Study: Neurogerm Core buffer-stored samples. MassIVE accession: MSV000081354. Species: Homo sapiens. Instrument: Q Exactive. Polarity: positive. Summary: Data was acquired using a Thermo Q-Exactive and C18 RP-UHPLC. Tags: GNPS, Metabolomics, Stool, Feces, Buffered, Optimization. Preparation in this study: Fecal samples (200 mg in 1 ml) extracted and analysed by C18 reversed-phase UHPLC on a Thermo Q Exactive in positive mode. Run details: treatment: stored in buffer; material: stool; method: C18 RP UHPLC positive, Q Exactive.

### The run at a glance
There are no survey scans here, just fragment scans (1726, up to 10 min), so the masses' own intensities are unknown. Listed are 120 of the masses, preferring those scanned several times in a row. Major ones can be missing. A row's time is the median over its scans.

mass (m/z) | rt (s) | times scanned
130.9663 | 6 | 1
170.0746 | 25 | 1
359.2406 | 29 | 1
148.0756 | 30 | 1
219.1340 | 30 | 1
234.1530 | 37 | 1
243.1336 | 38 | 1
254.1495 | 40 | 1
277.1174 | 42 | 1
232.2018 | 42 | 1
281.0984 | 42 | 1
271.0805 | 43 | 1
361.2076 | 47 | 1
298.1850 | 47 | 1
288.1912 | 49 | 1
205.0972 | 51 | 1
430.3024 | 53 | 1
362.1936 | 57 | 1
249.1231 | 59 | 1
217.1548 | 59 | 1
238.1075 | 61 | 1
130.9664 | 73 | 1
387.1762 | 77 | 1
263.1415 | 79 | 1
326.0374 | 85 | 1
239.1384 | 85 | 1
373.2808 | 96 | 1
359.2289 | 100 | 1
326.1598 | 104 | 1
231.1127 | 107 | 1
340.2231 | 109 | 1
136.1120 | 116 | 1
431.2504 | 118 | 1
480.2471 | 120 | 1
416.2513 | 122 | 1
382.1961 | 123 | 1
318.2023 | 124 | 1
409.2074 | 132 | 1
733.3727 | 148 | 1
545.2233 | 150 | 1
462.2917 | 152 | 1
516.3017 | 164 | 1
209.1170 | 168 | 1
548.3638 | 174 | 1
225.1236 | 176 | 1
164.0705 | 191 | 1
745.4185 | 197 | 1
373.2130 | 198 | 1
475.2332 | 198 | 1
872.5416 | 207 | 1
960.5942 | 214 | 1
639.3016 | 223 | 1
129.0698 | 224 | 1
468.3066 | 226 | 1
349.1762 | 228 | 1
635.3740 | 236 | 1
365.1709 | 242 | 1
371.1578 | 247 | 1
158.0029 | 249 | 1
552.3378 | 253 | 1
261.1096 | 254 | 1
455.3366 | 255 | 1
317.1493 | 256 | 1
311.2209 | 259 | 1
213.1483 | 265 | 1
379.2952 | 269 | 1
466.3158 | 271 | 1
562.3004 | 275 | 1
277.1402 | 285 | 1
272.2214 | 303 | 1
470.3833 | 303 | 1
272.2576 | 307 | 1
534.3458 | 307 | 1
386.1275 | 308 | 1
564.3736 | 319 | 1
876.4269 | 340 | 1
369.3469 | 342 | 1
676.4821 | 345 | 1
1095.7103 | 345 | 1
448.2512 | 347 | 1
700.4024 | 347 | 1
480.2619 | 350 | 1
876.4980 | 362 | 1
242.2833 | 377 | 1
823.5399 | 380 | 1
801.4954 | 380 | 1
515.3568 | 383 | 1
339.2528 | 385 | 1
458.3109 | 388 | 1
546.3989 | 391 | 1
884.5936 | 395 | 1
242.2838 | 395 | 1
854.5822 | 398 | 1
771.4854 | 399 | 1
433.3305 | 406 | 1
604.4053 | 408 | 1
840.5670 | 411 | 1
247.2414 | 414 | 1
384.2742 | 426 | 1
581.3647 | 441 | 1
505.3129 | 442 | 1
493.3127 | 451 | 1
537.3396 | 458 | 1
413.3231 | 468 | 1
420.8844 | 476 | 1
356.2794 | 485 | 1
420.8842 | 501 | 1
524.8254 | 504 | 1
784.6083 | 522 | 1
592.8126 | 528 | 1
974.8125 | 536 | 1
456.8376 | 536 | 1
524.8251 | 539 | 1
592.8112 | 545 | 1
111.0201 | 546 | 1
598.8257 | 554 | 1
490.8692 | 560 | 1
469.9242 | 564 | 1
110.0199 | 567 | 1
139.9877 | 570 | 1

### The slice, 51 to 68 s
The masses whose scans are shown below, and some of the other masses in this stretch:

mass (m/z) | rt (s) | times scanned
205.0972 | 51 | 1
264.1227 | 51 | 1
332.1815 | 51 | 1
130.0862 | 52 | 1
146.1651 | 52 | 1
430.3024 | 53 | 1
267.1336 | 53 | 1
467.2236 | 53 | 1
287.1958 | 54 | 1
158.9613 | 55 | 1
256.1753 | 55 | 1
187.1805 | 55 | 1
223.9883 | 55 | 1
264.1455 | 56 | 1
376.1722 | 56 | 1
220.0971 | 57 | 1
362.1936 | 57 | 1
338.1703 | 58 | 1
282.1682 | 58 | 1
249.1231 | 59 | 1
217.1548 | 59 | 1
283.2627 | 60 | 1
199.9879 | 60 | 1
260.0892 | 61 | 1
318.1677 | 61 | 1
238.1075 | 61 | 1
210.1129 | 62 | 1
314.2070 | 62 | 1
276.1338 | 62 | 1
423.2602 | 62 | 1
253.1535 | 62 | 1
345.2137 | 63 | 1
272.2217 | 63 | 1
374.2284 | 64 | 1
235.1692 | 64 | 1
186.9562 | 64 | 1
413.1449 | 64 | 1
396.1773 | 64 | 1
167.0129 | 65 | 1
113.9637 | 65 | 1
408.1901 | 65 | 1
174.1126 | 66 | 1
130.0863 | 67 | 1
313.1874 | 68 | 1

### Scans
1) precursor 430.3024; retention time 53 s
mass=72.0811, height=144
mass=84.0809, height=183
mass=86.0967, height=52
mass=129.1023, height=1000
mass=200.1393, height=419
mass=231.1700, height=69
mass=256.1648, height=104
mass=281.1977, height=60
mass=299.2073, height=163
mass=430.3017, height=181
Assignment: Ion C20H40N5O5+, likely [M+H]+ of C20H39N5O5; structure open. (p = 0.99).
Annotated peaks: 430.3017 = C20H40N5O5+ (precursor); 299.2073 = C14H27N4O3+; 281.1977 = C14H25N4O2+; 256.1648 = C12H22N3O3+; 231.1700 = C11H23N2O3+; 200.1393 = C9H18N3O2+; 129.1023 = C6H13N2O+; 86.0967 = C5H12N+; 84.0809 = C5H10N+; 72.0811 = C4H10N+

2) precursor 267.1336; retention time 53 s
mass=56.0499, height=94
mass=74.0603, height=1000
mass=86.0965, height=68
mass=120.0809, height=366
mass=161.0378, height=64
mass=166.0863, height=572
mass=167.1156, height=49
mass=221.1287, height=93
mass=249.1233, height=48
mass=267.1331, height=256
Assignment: [M+H]+, C13H18N2O4, CC(O)C(N)C(=O)NC(Cc1ccccc1)C(=O)O, H-Thr-Phe-OH [level 2].
Annotated peaks: 267.1331 = C13H19N2O4+ (precursor); 249.1233 = C13H17N2O3+ loss of H2O; 221.1287 = C12H17N2O2+ loss of CH2O2; 166.0863 = C9H12NO2+; 120.0809 = C8H10N+ phenylalanine immonium; 86.0965 = C5H12N+; 74.0603 = C3H8NO+; 56.0499 = C3H6N+

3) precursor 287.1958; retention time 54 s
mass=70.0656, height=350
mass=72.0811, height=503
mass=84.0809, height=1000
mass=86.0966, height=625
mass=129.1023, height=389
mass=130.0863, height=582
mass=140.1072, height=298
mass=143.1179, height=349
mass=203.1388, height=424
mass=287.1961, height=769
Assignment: Best ion formula, uncertain: C14H27N2O4+. (p = 0.55). Class: Carboxylic acids and derivatives.
Annotated peaks: 287.1961 = C14H27N2O4+ (precursor); 203.1388 = C9H19N2O3+ loss of C5H8O; 143.1179 = C7H15N2O+; 140.1072 = C8H14NO+; 130.0863 = C6H12NO2+; 129.1023 = C6H13N2O+; 86.0966 = C5H12N+; 84.0809 = C5H10N+; 72.0811 = C4H10N+; 70.0656 = C4H8N+

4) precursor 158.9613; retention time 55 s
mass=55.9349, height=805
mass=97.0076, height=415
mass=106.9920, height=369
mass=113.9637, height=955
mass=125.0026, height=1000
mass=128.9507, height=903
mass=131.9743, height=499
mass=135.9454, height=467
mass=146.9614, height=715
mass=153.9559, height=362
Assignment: Likely salt cluster ion. (p = 0.80)

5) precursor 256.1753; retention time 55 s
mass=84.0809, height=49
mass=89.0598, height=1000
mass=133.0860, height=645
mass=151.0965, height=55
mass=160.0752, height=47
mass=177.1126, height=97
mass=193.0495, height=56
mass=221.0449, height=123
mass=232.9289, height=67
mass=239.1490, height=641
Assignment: [M+NH4]+ of C10H22O6, probably pentaethylene glycol, OCCOCCOCCOCCOCCO. (p = 0.89). Class: Organooxygen compounds.
Annotated peaks: 239.1490 = C10H23O6+ loss of NH3; 177.1126 = C8H17O4+; 151.0965 = C6H15O4+; 133.0860 = C6H13O3+; 89.0598 = C4H9O2+
Structure candidates for C10H22O6 [M+NH4]+, most likely first: pentaethylene glycol, OCCOCCOCCOCCOCCO (0.89); other (0.11)

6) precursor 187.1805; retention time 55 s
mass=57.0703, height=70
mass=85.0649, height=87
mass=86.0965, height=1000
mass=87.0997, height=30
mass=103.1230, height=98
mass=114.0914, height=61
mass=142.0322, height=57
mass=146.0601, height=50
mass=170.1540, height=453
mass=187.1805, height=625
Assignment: Ion C10H23N2O+, likely [M+H]+ of C10H22N2O; structure open. (p = 0.99).
Annotated peaks: 187.1805 = C10H23N2O+ (precursor); 170.1540 = C10H20NO+ loss of NH3; 114.0914 = C6H12NO+ loss of C4H11N; 103.1230 = C5H15N2+ loss of C5H8O; 86.0965 = C5H12N+; 85.0649 = C5H9O+; 57.0703 = C4H9+
Structure candidates for C10H22N2O [M+H]+, most likely first: C5:0 Cadaverine, CCCCC(=O)NCCCCCN (in silico) (0.06); N-(5-aminopentyl)-3-methylbutanamide, CC(C)CC(=O)NCCCCCN (in silico) (0.05); other (0.89)

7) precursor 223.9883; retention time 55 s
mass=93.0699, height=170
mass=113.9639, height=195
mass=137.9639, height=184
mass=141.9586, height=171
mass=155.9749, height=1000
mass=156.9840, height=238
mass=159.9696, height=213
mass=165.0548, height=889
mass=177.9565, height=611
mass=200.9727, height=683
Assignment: Likely inorganic or metal-containing ion. (p = 0.80)

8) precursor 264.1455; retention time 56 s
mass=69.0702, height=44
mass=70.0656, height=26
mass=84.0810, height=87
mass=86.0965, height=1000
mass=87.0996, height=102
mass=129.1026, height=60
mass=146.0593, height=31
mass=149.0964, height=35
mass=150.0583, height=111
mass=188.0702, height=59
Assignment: Fragments with one fitting formula: 129.1026 C6H13N2O+, 86.0965 C5H12N+, 84.0810 C5H10N+. Candidate ion formulas, none certain: C12H18N5O2+, score 0.20. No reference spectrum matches.

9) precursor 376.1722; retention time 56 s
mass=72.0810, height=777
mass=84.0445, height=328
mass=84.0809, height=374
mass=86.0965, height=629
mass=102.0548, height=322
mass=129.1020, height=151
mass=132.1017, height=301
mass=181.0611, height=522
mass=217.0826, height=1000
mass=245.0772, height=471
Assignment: Ion C15H26N3O8+, likely [M+H]+ of C15H25N3O8; structure open. (p = 0.90).
Annotated peaks: 245.0772 = C9H13N2O6+; 217.0826 = C8H13N2O5+; 181.0611 = C8H9N2O3+; 132.1017 = C6H14NO2+; 129.1020 = C6H13N2O+; 102.0548 = C4H8NO2+; 86.0965 = C5H12N+; 84.0809 = C5H10N+; 84.0445 = C4H6NO+; 72.0810 = C4H10N+

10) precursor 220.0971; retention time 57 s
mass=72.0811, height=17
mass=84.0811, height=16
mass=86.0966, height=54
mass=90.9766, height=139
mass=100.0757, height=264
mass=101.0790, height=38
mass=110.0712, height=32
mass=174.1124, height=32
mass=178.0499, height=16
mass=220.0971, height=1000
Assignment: Best ion formula, uncertain: C12H14NO3+.

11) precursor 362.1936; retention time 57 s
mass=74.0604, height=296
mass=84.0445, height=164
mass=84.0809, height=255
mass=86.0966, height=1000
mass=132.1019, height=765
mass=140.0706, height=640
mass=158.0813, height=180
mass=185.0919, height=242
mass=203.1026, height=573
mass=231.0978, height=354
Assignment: Ion C15H28N3O7+, likely [M+H]+ of C15H27N3O7; structure open. (p = 0.98).
Annotated peaks: 231.0978 = C9H15N2O5+; 203.1026 = C8H15N2O4+; 185.0919 = C8H13N2O3+; 158.0813 = C7H12NO3+; 140.0706 = C7H10NO2+; 132.1019 = C6H14NO2+; 86.0966 = C5H12N+; 84.0809 = C5H10N+; 84.0445 = C4H6NO+; 74.0604 = C3H8NO+

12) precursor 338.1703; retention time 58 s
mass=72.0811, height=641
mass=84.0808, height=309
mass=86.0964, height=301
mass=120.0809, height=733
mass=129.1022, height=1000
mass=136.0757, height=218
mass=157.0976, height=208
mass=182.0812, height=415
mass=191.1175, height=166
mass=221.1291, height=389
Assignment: Ion C16H24N3O5+, likely [M+H]+ of C16H23N3O5; structure open. (p = 0.97).
Annotated peaks: 221.1291 = C12H17N2O2+; 191.1175 = C11H15N2O+; 182.0812 = C9H12NO3+; 157.0976 = C7H13N2O2+; 136.0757 = C8H10NO+; 129.1022 = C6H13N2O+; 120.0809 = C8H10N+; 86.0964 = C5H12N+; 84.0808 = C5H10N+; 72.0811 = C4H10N+
Structure candidates for C16H23N3O5 [M+H]+, most likely first: Gly-Val-Tyr, CC(C)C(NC(=O)CN)C(=O)NC(Cc1ccc(O)cc1)C(=O)O (0.19); Val-Gly-Tyr, CC(C)C(N)C(=O)NCC(=O)NC(Cc1ccc(O)cc1)C(=O)O (0.04); other (0.77)

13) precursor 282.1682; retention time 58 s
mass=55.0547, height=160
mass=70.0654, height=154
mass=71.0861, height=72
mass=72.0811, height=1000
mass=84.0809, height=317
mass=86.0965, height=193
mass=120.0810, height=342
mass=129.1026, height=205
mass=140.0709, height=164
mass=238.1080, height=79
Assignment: Fragments with one fitting formula: 129.1026 C6H13N2O+, 120.0810 C8H10N+, 86.0965 C5H12N+, 84.0809 C5H10N+, 72.0811 C4H10N+, 71.0861 C5H11+, 70.0654 C4H8N+, 55.0547 C4H7+. Formula: undetermined. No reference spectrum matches.

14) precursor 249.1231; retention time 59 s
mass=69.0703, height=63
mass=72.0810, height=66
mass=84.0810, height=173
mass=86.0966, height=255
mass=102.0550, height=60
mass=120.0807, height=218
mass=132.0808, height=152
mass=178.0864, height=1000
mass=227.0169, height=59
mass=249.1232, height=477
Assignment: Ion C13H17N2O3+, likely [M+H]+ of C13H16N2O3; structure open. (p = 0.73).
Annotated peaks: 249.1232 = C13H17N2O3+ (precursor); 178.0864 = C10H12NO2+ loss of C3H5NO; 132.0808 = C9H10N+; 120.0807 = C8H10N+; 102.0550 = C4H8NO2+; 86.0966 = C5H12N+; 84.0810 = C5H10N+; 72.0810 = C4H10N+; 69.0703 = C5H9+

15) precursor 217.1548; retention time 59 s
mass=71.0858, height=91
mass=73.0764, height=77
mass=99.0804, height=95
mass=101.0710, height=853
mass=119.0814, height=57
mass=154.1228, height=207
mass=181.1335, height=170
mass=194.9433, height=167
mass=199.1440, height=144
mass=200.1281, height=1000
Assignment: Ion C10H21N2O3+, likely [M+H]+ of C10H20N2O3; structure open. (p = 0.97). Class: Carboxylic acids and derivatives.
Annotated peaks: 200.1281 = C10H18NO3+ loss of NH3; 199.1440 = C10H19N2O2+ loss of H2O; 181.1335 = C10H17N2O+ loss of 2 H2O; 154.1228 = C9H16NO+ loss of CH5NO2; 119.0814 = C4H11N2O2+ loss of C6H10O; 101.0710 = C4H9N2O+; 99.0804 = C6H11O+; 73.0764 = C3H9N2+; 71.0858 = C5H11+
Structure candidates for C10H20N2O3 [M+H]+, most likely first: CCCCCC(=O)NC(CCN)C(=O)O (in silico) (0.22); other (0.78)

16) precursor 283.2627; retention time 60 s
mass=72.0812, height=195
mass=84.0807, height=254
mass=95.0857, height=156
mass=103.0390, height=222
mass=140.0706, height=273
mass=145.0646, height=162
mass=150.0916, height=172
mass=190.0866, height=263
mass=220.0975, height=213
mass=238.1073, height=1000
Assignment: Fragments with one fitting formula: 95.0857 C7H11+, 72.0812 C4H10N+. Formula: undetermined. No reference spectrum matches.

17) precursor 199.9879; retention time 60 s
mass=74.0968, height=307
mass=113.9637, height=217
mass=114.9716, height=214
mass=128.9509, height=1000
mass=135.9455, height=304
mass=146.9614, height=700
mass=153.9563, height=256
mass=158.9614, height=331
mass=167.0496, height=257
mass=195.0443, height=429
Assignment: Likely inorganic or metal-containing ion. (p = 0.80)

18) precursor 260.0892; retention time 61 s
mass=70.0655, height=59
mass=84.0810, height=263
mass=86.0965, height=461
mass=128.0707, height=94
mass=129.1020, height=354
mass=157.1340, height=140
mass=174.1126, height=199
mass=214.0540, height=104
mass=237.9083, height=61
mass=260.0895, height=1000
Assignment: Ion C12H15NNaO4+, likely [M+Na]+ of C12H15NO4; structure open. This ion alone may not settle the call. (p = 0.80).
Annotated peaks: 260.0895 = C12H15NNaO4+ (precursor); 128.0707 = C6H10NO2+; 86.0965 = C5H12N+; 84.0810 = C5H10N+; 70.0655 = C4H8N+

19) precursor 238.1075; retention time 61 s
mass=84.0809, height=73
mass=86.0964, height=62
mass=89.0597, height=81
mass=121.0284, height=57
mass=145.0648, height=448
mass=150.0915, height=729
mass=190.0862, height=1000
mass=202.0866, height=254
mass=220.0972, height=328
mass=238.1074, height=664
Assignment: Elutes with scan 18, and together they fit one molecule, C12H15NO4, as [M+Na]+ there and [M+H]+ here. The ion is then C12H16NO4+.
Annotated peaks: 238.1074 = C12H16NO4+ (precursor); 220.0972 = C12H14NO3+ loss of H2O; 202.0866 = C12H12NO2+ loss of 2 H2O; 190.0862 = C11H12NO2+ loss of CH4O2; 150.0915 = C9H12NO+ loss of C3H4O3; 145.0648 = C10H9O+ loss of C2H7NO3; 121.0284 = C7H5O2+; 89.0597 = C4H9O2+; 86.0964 = C5H12N+; 84.0809 = C5H10N+

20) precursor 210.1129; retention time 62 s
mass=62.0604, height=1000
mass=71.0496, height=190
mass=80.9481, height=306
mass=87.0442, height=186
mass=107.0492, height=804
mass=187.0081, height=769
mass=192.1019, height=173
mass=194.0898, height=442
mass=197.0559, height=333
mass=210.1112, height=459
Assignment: Best ion formula, uncertain: C11H16NO3+. (p = 0.55).
Annotated peaks: 210.1112 = C11H16NO3+ (precursor); 192.1019 = C11H14NO2+ loss of H2O; 107.0492 = C7H7O+; 87.0442 = C4H7O2+; 71.0496 = C4H7O+; 62.0604 = C2H8NO+

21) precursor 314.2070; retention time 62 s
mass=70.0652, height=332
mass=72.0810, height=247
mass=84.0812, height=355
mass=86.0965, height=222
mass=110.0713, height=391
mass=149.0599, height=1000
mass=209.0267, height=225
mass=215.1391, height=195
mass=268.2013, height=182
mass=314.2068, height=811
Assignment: Best ion formula, uncertain: C15H28N3O4+. (p = 0.57).
Annotated peaks: 314.2068 = C15H28N3O4+ (precursor); 268.2013 = C14H26N3O2+ loss of CH2O2; 215.1391 = C10H19N2O3+ loss of C5H9NO; 149.0599 = C9H9O2+; 110.0713 = C5H8N3+; 86.0965 = C5H12N+; 84.0812 = C5H10N+; 72.0810 = C4H10N+; 70.0652 = C4H8N+

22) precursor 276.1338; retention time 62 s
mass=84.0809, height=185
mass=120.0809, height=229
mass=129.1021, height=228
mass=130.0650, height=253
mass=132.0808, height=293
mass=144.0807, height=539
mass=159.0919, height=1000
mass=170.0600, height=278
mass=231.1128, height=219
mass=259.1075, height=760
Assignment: Tentatively tryptophylalanine, CC(NC(=O)C(N)Cc1c[nH]c2ccccc12)C(=O)O or a related isomer (C14H17N3O3, [M+H]+). (p = 0.64). Class: Carboxylic acids and derivatives.
Annotated peaks: 259.1075 = C14H15N2O3+ loss of NH3; 231.1128 = C13H15N2O2+ loss of CH3NO; 170.0600 = C11H8NO+; 159.0919 = C10H11N2+; 144.0807 = C10H10N+; 132.0808 = C9H10N+; 130.0650 = C9H8N+; 129.1021 = C6H13N2O+; 120.0809 = C8H10N+; 84.0809 = C5H10N+

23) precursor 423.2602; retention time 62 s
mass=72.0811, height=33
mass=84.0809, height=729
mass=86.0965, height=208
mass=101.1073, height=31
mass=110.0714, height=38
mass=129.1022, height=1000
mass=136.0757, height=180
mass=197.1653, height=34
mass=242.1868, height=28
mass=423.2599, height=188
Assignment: Ion C21H35N4O5+, likely [M+H]+ of C21H34N4O5; structure open. (p = 0.97). Class: Polypeptides.
Annotated peaks: 423.2599 = C21H35N4O5+ (precursor); 136.0757 = C8H10NO+; 129.1022 = C6H13N2O+; 86.0965 = C5H12N+; 84.0809 = C5H10N+

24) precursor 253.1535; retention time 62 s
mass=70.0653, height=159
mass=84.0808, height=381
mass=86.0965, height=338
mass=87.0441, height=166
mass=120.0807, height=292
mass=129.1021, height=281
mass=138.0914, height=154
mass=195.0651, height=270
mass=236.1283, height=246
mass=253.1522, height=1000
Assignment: Mass differences fit NH3 to 236.1283. Candidate ion formulas, none certain: C13H21N2O3+, score 0.66. If right, neutral C13H20N2O3, [M+H]+. Assuming C13H21N2O3+: assigned product ions: 236.1283 C13H18NO3+, 138.0914 C8H12NO+, 129.1021 C6H13N2O+, 120.0807 C8H10N+, 87.0441 C4H7O2+, 86.0965 C5H12N+, 84.0808 C5H10N+, 70.0653 C4H8N+. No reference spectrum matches.

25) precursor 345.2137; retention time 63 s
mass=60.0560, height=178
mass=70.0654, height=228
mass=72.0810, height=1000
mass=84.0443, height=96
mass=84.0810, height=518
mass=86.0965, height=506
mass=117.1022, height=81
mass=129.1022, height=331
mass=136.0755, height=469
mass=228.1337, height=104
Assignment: Ion C15H29N4O5+, likely [M+H]+ of C15H28N4O5; structure open. (p = 0.94).
Annotated peaks: 228.1337 = C10H18N3O3+; 136.0755 = C8H10NO+; 129.1022 = C6H13N2O+; 117.1022 = C5H13N2O+; 86.0965 = C5H12N+; 84.0810 = C5H10N+; 84.0443 = C4H6NO+; 72.0810 = C4H10N+; 70.0654 = C4H8N+

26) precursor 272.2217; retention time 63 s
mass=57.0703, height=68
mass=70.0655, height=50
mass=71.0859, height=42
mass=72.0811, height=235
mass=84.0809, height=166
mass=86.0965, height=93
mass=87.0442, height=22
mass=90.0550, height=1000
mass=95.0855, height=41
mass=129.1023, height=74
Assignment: Ion C15H30NO3+, likely [M+H]+ of C15H29NO3; structure open. (p = 0.99). Class: Carboxylic acids and derivatives.
Annotated peaks: 95.0855 = C7H11+; 90.0550 = C3H8NO2+; 86.0965 = C5H12N+; 84.0809 = C5H10N+; 72.0811 = C4H10N+; 71.0859 = C5H11+; 70.0655 = C4H8N+; 57.0703 = C4H9+
Structure candidates for C15H29NO3 [M+H]+, most likely first: 2-(dodecanoylamino)propanoic acid, CCCCCCCCCCCC(=O)NC(C)C(=O)O (0.21); N-Dodecanoyl-N-methylglycine, CCCCCCCCCCCC(=O)N(C)CC(=O)O (0.05); other (0.74)

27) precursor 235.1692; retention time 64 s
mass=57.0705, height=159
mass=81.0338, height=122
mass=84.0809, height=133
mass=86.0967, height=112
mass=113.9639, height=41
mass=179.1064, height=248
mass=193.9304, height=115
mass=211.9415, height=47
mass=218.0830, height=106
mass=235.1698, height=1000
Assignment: Mass differences fit C4H8 to 179.1064. Fragments with one fitting formula: 86.0967 C5H12N+, 84.0809 C5H10N+, 81.0338 C5H5O+. Formula: undetermined. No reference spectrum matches.

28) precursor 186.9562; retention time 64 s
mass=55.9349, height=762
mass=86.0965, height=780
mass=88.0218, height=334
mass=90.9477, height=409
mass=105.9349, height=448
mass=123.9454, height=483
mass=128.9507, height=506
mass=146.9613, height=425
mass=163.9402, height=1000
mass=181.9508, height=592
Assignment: Likely inorganic or metal-containing ion. (p = 0.80)

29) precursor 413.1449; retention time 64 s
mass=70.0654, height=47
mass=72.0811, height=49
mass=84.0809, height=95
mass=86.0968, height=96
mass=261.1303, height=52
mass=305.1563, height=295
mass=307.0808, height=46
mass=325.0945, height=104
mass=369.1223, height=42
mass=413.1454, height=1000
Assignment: Fragments with one fitting formula: 86.0968 C5H12N+, 84.0809 C5H10N+, 72.0811 C4H10N+, 70.0654 C4H8N+. Formula: undetermined. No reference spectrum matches.

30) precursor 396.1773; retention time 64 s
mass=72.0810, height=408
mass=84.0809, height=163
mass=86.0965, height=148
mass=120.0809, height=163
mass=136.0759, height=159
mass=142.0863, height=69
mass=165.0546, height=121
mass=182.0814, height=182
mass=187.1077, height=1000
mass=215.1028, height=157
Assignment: Tentatively Asp-Val-Tyr, CC(C)C(NC(=O)C(N)CC(=O)O)C(=O)NC(Cc1ccc(O)cc1)C(=O)O or a related isomer (C18H25N3O7, [M+H]+). (p = 0.59).
Annotated peaks: 215.1028 = C9H15N2O4+; 187.1077 = C8H15N2O3+; 182.0814 = C9H12NO3+; 165.0546 = C9H9O3+; 142.0863 = C7H12NO2+; 136.0759 = C8H10NO+; 120.0809 = C8H10N+; 86.0965 = C5H12N+; 84.0809 = C5H10N+; 72.0810 = C4H10N+

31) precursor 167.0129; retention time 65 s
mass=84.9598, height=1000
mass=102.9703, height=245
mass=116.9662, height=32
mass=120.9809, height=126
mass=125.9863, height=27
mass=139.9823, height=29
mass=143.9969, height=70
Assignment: Likely inorganic or metal-containing ion. (p = 0.80)

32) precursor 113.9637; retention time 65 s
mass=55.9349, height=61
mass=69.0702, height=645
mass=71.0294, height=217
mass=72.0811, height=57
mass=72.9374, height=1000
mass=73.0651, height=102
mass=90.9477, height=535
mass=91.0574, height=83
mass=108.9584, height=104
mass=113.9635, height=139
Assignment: Probably not a sample metabolite as such: iron adduct ion, FeC2H4NO+. This scan alone may not settle the call. (p = 0.95)

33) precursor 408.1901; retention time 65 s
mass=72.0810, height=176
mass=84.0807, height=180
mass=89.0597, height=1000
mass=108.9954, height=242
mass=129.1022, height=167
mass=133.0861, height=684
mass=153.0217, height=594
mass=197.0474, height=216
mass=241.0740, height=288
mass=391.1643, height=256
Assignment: Ion C14H34NO10S+, likely [M+NH4]+ of C14H30O10S; structure open. (p = 0.92).
Annotated peaks: 391.1643 = C14H31O10S+ loss of NH3; 197.0474 = C6H13O5S+; 153.0217 = C4H9O4S+; 133.0861 = C6H13O3+; 108.9954 = C2H5O3S+; 89.0597 = C4H9O2+
Structure candidates for C14H30O10S [M+NH4]+, most likely first: O=S(=O)(O)CCOCCOCCOCCOCCOCCOCCO (in silico) (0.19); other (0.81)

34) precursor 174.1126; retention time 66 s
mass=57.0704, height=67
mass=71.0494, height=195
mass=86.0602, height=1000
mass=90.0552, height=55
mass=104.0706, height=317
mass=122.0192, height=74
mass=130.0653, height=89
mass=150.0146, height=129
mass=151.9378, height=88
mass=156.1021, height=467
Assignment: Ion C8H16NO3+, likely [M+H]+ of C8H15NO3; structure open. (p = 0.93).
Annotated peaks: 156.1021 = C8H14NO2+ loss of H2O; 104.0706 = C4H10NO2+ loss of C4H6O; 90.0552 = C3H8NO2+ loss of C5H8O; 86.0602 = C4H8NO+ loss of C4H8O2; 71.0494 = C4H7O+; 57.0704 = C4H9+

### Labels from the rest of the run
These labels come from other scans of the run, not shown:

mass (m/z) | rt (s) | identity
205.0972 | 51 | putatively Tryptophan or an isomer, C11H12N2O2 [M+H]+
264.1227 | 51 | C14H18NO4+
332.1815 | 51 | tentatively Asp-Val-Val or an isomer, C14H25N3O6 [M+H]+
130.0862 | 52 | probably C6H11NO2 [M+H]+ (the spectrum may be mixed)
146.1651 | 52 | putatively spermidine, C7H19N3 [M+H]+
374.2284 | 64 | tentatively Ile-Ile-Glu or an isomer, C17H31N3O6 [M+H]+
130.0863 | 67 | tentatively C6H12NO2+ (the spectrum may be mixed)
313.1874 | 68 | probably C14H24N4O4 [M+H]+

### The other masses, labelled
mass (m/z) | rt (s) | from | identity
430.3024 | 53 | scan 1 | probably C20H39N5O5 [M+H]+
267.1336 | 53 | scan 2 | putatively H-Thr-Phe-OH, C13H18N2O4 [M+H]+
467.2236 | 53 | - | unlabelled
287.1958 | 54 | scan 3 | tentatively C14H27N2O4+
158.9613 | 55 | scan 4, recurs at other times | probably a salt cluster ion (perhaps background, or a peak's tail)
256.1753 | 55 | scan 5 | likely pentaethylene glycol, C10H22O6 [M+NH4]+, usually a lab contaminant
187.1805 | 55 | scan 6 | probably C10H22N2O [M+H]+
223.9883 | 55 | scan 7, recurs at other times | probably an inorganic or metal-containing ion (perhaps background, or a peak's tail)
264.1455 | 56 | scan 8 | unlabelled
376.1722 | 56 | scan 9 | probably C15H25N3O8 [M+H]+
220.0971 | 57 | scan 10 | tentatively C12H14NO3+
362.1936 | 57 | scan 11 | probably C15H27N3O7 [M+H]+
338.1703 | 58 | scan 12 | probably C16H23N3O5 [M+H]+
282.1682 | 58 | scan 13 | unlabelled
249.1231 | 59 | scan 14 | probably C13H16N2O3 [M+H]+
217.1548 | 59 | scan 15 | probably C10H20N2O3 [M+H]+
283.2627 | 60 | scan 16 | unlabelled
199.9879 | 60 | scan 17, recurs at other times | probably an inorganic or metal-containing ion (perhaps background, or a peak's tail)
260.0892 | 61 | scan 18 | probably C12H15NO4 [M+Na]+
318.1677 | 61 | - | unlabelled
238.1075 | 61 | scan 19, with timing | probably [M+H]+ of the molecule that gives 260.0892 (C12H15NO4)
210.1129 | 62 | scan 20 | tentatively C11H16NO3+
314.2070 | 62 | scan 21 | tentatively C15H28N3O4+
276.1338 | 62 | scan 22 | tentatively tryptophylalanine or an isomer, C14H17N3O3 [M+H]+
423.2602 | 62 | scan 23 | probably C21H34N4O5 [M+H]+
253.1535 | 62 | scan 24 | unlabelled
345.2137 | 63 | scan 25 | probably C15H28N4O5 [M+H]+
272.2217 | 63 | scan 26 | probably C15H29NO3 [M+H]+
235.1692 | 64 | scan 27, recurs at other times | unlabelled (perhaps background, or a peak's tail)
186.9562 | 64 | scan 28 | probably an inorganic or metal-containing ion
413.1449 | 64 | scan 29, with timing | probably [M+Na]+ of the molecule that gives 408.1901 (C14H30O10S)
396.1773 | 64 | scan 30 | tentatively Asp-Val-Tyr or an isomer, C18H25N3O7 [M+H]+
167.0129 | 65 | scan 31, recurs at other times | probably an inorganic or metal-containing ion (perhaps background, or a peak's tail)
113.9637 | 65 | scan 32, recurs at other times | probably an iron adduct ion (perhaps background, or a peak's tail)
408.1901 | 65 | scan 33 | probably C14H30O10S [M+NH4]+
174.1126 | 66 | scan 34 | probably C8H15NO3 [M+H]+

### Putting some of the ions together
- At 61 s, 2 masses probably come from one molecule, C12H15NO4: 260.0892 [M+Na]+ and 238.1075 [M+H]+.
- At 65 s, 2 masses probably come from one molecule, C14H30O10S: 408.1901 [M+NH4]+ and 413.1449 [M+Na]+.